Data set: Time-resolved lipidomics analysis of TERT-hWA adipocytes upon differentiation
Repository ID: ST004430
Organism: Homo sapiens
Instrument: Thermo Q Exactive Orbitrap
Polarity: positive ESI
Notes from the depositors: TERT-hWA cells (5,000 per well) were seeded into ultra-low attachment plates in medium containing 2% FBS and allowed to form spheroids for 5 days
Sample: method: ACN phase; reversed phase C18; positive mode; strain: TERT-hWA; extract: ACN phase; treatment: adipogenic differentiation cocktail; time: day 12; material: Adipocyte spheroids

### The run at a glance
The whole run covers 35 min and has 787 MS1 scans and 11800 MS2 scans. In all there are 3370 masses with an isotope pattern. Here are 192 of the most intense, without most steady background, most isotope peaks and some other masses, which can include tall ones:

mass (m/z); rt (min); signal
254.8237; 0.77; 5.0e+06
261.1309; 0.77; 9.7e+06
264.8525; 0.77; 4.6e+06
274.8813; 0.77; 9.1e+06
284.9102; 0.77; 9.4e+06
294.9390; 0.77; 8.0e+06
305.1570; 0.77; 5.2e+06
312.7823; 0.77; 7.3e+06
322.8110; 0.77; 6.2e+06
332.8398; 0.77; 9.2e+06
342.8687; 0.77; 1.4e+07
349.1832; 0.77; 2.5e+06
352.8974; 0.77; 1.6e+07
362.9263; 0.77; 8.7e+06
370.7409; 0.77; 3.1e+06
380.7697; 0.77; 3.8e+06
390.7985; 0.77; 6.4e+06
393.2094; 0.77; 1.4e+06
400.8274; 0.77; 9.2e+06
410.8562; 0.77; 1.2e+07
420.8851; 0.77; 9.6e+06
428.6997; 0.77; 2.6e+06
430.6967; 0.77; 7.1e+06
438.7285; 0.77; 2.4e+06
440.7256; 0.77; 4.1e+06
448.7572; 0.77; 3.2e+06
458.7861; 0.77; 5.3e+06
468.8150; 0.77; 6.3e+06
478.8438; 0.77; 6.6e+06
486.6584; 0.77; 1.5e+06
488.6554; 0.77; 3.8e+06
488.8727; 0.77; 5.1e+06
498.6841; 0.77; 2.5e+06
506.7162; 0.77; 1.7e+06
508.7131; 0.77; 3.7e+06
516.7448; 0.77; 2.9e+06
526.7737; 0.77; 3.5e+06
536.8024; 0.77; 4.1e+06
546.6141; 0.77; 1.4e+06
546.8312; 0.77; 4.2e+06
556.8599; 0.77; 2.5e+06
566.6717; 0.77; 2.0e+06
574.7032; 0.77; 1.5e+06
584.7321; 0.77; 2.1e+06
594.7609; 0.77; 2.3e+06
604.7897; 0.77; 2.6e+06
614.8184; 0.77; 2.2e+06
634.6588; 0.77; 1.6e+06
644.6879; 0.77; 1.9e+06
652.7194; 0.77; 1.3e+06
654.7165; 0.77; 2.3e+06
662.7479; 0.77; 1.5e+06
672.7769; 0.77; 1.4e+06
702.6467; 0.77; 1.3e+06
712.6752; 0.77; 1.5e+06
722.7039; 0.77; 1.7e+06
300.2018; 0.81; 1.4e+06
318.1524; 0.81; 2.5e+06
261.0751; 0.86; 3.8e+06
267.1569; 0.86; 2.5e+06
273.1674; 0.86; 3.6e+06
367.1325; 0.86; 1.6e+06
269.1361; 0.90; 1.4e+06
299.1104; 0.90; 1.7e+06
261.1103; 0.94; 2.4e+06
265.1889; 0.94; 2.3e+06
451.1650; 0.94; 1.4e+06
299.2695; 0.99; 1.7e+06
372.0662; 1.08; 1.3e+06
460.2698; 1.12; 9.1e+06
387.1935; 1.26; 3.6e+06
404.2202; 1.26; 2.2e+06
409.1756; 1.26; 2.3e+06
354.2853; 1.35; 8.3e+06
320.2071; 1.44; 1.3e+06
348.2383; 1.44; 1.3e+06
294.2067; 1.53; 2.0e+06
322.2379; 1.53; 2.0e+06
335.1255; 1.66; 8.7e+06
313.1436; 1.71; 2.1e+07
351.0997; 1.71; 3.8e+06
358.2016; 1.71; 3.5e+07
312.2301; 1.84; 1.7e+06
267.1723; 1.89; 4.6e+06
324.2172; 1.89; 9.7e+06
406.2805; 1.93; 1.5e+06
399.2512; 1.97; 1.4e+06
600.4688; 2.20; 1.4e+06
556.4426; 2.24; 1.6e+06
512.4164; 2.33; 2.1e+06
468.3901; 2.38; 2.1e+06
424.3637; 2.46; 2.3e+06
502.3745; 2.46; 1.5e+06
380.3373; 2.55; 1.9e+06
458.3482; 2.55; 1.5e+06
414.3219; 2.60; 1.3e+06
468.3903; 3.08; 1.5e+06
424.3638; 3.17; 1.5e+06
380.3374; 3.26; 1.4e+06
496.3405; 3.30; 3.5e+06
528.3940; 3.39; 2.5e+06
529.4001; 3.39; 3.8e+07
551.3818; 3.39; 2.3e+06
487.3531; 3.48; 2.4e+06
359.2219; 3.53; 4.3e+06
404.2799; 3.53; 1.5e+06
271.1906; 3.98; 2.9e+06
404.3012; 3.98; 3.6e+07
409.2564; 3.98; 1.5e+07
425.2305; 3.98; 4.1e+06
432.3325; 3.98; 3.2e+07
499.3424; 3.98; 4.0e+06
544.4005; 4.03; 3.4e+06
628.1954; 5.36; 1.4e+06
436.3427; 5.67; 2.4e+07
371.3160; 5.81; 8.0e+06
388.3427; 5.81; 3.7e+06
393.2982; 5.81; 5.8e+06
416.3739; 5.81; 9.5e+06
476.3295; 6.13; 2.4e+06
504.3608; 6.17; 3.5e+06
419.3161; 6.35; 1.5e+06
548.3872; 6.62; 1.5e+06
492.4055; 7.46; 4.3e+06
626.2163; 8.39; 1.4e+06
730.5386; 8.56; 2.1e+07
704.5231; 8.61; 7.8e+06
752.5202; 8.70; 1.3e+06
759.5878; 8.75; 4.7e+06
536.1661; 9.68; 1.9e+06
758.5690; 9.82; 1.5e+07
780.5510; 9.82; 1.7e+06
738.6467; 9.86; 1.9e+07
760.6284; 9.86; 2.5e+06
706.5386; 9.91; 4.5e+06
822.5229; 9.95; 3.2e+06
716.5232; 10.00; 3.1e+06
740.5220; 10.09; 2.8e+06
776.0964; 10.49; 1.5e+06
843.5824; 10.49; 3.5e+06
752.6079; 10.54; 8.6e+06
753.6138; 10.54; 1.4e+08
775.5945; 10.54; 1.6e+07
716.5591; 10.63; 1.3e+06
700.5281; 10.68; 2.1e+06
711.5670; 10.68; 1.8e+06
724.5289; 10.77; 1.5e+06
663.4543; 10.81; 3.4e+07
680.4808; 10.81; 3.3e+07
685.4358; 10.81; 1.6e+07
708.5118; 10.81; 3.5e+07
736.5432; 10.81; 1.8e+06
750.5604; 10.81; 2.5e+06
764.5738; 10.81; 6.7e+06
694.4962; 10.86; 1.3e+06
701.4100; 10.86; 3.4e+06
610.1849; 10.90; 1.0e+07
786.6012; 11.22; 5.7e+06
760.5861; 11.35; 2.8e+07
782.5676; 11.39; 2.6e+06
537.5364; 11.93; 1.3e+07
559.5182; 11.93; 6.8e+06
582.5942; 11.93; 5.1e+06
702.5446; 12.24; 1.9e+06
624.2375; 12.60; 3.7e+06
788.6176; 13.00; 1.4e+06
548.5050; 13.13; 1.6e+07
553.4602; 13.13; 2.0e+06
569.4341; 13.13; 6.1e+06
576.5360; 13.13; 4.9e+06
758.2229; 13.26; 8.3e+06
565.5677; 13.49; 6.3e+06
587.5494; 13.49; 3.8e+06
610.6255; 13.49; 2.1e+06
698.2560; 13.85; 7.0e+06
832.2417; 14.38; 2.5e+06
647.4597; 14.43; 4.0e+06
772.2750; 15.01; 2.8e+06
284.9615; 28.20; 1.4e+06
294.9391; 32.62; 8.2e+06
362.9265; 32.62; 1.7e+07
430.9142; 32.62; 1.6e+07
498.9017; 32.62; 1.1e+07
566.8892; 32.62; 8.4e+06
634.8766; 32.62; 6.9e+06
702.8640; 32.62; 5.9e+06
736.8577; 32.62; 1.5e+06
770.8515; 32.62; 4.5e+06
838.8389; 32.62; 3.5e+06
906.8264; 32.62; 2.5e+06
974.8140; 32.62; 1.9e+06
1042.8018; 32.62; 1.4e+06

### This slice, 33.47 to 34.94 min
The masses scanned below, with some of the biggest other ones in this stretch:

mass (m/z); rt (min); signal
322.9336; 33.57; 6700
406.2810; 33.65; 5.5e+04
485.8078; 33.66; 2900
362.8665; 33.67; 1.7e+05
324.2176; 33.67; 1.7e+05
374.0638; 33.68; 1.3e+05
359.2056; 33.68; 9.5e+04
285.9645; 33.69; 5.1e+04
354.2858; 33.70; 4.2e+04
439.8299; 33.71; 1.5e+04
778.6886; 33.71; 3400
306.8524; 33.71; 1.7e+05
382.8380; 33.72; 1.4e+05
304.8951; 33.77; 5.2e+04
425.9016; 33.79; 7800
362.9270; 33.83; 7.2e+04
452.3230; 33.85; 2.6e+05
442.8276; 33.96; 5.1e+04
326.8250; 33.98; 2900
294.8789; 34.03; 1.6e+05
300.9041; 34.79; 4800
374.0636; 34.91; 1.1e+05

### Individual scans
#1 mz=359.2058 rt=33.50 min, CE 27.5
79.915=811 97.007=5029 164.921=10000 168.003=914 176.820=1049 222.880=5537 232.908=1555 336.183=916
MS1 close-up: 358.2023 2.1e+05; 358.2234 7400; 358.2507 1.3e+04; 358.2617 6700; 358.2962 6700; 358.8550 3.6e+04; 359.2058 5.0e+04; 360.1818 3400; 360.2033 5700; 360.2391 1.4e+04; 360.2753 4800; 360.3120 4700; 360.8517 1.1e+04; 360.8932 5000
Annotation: Tentative composition C21H28NO4+. What was isolated is the M+1 isotope of that ion. The spectrum may be mixed.

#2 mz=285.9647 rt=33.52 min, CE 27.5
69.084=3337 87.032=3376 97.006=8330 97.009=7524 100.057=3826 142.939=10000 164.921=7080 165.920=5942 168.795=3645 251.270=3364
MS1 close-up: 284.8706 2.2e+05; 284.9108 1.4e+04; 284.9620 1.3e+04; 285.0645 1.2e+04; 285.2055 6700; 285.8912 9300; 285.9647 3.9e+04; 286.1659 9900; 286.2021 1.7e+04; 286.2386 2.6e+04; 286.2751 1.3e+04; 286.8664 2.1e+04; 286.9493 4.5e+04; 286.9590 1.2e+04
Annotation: Reads as inorganic or metal-containing ion. (p = 0.80) The spectrum may be mixed.

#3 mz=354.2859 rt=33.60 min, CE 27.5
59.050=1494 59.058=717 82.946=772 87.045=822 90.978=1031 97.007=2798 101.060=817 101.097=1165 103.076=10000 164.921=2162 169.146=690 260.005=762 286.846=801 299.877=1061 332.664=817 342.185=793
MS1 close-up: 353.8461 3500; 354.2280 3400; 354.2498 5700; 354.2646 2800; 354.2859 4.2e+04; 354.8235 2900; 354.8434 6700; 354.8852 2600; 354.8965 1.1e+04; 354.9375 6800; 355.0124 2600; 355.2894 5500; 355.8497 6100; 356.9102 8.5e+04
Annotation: Tentatively CCCCOCCOCCOCOCCOCCOCCCC (C17H36O6, [M+NH4]+). A better scan would help confirm this. (p = 0.56).
Ranked candidates for C17H36O6 [M+NH4]+: CCCCOCCOCCOCOCCOCCOCCCC (56%); none of these (44%)
Peak assignments: 59.050 C3H7O+; 87.045 C4H7O2+; 101.060 C5H9O2+; 101.097 C6H13O+; 103.076 C5H11O2+

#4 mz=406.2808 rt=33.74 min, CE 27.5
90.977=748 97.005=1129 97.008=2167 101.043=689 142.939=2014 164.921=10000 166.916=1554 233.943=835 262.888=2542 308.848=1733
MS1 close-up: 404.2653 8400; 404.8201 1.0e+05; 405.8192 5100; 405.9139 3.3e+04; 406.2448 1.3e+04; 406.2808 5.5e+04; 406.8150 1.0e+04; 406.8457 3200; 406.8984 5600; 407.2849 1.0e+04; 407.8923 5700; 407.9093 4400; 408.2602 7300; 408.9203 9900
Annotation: Tentative composition C20H40NO7+. This spectrum alone may not be enough to confirm it. Much of the strong signal is not assigned to this ion.

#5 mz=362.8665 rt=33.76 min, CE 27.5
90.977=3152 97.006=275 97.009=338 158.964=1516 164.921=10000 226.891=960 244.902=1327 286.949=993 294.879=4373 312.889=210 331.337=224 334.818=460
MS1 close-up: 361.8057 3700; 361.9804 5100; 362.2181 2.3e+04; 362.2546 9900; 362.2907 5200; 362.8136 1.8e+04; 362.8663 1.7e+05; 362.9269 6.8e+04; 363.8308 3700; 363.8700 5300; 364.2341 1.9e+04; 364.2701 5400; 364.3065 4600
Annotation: Reads as inorganic or metal-containing ion. (p = 0.80)

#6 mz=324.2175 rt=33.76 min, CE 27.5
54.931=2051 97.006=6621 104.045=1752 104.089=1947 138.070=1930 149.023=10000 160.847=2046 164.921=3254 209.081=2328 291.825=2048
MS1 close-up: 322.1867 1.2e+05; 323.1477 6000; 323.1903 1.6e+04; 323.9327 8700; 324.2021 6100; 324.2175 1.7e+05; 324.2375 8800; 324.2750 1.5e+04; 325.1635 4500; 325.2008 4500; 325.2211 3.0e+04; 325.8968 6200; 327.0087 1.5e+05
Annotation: Tentative composition C18H30NO4+. Much of the strong signal is not assigned to this ion.

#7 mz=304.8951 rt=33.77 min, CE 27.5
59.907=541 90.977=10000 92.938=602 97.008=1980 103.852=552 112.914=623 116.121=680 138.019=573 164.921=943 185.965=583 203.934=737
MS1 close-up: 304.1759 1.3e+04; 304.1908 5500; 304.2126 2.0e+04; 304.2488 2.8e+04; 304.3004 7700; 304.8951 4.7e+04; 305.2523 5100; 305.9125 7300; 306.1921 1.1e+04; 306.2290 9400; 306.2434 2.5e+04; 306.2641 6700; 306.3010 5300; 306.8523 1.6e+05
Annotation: Reads as inorganic or metal-containing ion. A better scan would help confirm this. (p = 0.78)

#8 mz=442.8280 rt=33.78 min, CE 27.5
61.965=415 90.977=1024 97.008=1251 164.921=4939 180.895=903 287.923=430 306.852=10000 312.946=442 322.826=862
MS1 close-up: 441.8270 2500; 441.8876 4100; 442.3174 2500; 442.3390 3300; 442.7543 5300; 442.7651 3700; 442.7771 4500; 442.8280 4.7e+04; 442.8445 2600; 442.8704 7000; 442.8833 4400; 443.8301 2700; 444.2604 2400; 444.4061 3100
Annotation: Reads as inorganic or metal-containing ion. (p = 0.80)

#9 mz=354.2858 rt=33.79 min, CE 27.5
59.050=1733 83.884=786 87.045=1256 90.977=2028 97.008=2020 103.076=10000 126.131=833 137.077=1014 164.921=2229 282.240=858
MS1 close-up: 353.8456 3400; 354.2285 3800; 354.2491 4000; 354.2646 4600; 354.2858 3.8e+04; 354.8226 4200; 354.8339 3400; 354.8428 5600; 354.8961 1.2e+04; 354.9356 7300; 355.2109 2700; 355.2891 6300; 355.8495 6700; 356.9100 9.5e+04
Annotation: Tentatively CCCCOCCOCCOCOCCOCCOCCCC (C17H36O6, [M+NH4]+). A better scan would help confirm this. (p = 0.56).
Ranked candidates for C17H36O6 [M+NH4]+: CCCCOCCOCCOCOCCOCCOCCCC (56%); none of these (44%)
Peak assignments: 59.050 C3H7O+; 87.045 C4H7O2+; 103.076 C5H11O2+

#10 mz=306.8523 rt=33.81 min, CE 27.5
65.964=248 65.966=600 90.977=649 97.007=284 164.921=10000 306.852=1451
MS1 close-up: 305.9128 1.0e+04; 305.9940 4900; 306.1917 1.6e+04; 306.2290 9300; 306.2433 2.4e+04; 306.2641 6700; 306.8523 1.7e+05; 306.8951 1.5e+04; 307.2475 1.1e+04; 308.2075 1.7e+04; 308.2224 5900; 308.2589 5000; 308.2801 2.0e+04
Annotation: Reads as inorganic or metal-containing ion. (p = 0.80)

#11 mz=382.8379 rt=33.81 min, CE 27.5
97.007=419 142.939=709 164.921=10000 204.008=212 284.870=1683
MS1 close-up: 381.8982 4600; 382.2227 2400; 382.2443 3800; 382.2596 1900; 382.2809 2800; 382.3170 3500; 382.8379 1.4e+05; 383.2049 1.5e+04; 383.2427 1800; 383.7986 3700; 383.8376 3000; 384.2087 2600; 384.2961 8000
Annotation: Reads as inorganic or metal-containing ion. (p = 0.80)

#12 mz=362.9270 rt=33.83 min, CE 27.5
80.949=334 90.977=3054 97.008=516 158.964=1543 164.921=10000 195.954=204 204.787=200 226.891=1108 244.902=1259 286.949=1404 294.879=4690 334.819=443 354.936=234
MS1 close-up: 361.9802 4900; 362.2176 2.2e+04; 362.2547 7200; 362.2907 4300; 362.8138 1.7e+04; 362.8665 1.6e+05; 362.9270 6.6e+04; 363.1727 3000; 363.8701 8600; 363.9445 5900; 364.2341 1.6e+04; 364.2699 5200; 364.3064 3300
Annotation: Reads as salt cluster ion. (p = 0.80) The spectrum may be mixed.

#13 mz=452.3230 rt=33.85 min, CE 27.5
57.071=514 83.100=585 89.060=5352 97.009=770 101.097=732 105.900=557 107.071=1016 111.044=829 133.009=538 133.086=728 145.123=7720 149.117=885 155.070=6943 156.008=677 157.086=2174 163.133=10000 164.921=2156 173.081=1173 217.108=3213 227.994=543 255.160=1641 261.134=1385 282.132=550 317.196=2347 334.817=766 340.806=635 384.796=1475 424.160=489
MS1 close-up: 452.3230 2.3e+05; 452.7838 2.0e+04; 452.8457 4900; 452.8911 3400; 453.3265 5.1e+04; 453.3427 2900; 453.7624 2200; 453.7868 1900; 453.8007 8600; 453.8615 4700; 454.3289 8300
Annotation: Tentatively Bis[2-(2-butoxyethoxy)ethyl] hexandioate, CCCCOCCOCCOC(=O)CCCCC(=O)OCCOCCOCCCC (C22H42O8, [M+NH4]+). (p = 0.69).
Ranked candidates for C22H42O8 [M+NH4]+: Bis[2-(2-butoxyethoxy)ethyl] hexandioate, CCCCOCCOCCOC(=O)CCCCC(=O)OCCOCCOCCCC (69%); none of these (31%)
Peak assignments: 57.071 C4H9+; 89.060 C4H9O2+; 101.097 C6H13O+; 107.071 C4H11O3+; 111.044 C6H7O2+; 133.086 C6H13O3+; 145.123 C8H17O2+; 149.117 C7H17O3+; 155.070 C8H11O3+; 157.086 C8H13O3+; 163.133 C8H19O3+; 173.081 C8H13O4+; 217.108 C10H17O5+

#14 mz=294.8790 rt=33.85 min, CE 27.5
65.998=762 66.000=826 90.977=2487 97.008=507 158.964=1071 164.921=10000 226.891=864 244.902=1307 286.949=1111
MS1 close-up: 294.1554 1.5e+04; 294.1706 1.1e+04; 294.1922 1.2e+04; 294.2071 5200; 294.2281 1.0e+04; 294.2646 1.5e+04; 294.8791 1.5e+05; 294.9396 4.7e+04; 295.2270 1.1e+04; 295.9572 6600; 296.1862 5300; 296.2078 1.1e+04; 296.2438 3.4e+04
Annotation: Reads as inorganic or metal-containing ion. (p = 0.80)

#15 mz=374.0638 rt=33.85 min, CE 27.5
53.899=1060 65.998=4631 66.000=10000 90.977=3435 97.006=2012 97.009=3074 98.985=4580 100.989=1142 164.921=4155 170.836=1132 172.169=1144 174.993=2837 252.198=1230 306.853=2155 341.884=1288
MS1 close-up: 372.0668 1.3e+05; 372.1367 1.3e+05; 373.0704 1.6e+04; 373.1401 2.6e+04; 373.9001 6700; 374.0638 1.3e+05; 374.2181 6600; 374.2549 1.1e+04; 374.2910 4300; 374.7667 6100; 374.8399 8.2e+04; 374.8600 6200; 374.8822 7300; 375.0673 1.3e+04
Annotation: Reads as inorganic or metal-containing ion. A better scan would help confirm this. (p = 0.78)

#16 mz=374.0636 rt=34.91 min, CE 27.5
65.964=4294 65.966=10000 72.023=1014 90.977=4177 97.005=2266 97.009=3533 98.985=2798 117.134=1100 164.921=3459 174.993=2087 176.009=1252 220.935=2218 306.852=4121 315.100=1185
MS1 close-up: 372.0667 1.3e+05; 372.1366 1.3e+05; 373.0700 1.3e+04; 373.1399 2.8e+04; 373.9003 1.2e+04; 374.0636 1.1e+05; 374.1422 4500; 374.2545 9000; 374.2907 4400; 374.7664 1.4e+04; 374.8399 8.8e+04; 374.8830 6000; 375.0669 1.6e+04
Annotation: Reads as inorganic or metal-containing ion. A better scan would help confirm this. (p = 0.78)

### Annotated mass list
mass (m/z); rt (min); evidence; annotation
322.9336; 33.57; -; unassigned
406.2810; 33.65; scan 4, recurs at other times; tentatively C20H40NO7+ (the spectrum may be mixed) (perhaps background, or a peak's tail)
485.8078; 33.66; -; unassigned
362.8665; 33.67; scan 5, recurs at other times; probably an inorganic or metal-containing ion (perhaps background, or a peak's tail)
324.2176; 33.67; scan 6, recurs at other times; tentatively C18H30NO4+ (the spectrum may be mixed) (perhaps background, or a peak's tail)
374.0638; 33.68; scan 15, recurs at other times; probably an inorganic or metal-containing ion (perhaps background, or a peak's tail)
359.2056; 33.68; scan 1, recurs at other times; perhaps an isotope peak of C21H28NO4+ (perhaps background, or a peak's tail)
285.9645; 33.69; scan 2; probably an inorganic or metal-containing ion
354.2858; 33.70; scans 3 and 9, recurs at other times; tentatively CCCCOCCOCCOCOCCOCCOCCCC, C17H36O6 [M+NH4]+, usually a lab contaminant (perhaps background, or a peak's tail)
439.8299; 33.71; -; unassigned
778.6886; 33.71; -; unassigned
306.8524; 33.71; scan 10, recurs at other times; probably an inorganic or metal-containing ion (perhaps background, or a peak's tail)
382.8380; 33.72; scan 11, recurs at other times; probably an inorganic or metal-containing ion (perhaps background, or a peak's tail)
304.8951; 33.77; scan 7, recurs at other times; probably an inorganic or metal-containing ion (perhaps background, or a peak's tail)
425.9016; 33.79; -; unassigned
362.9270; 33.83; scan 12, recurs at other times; probably a salt cluster ion (perhaps background, or a peak's tail)
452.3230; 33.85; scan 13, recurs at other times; tentatively Bis[2-(2-butoxyethoxy)ethyl] hexandioate, C22H42O8 [M+NH4]+, usually a lab contaminant (perhaps background, or a peak's tail)
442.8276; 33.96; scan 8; probably an inorganic or metal-containing ion
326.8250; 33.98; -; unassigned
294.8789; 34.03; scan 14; probably an inorganic or metal-containing ion
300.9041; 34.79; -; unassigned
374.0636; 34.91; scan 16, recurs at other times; probably an inorganic or metal-containing ion (perhaps background, or a peak's tail)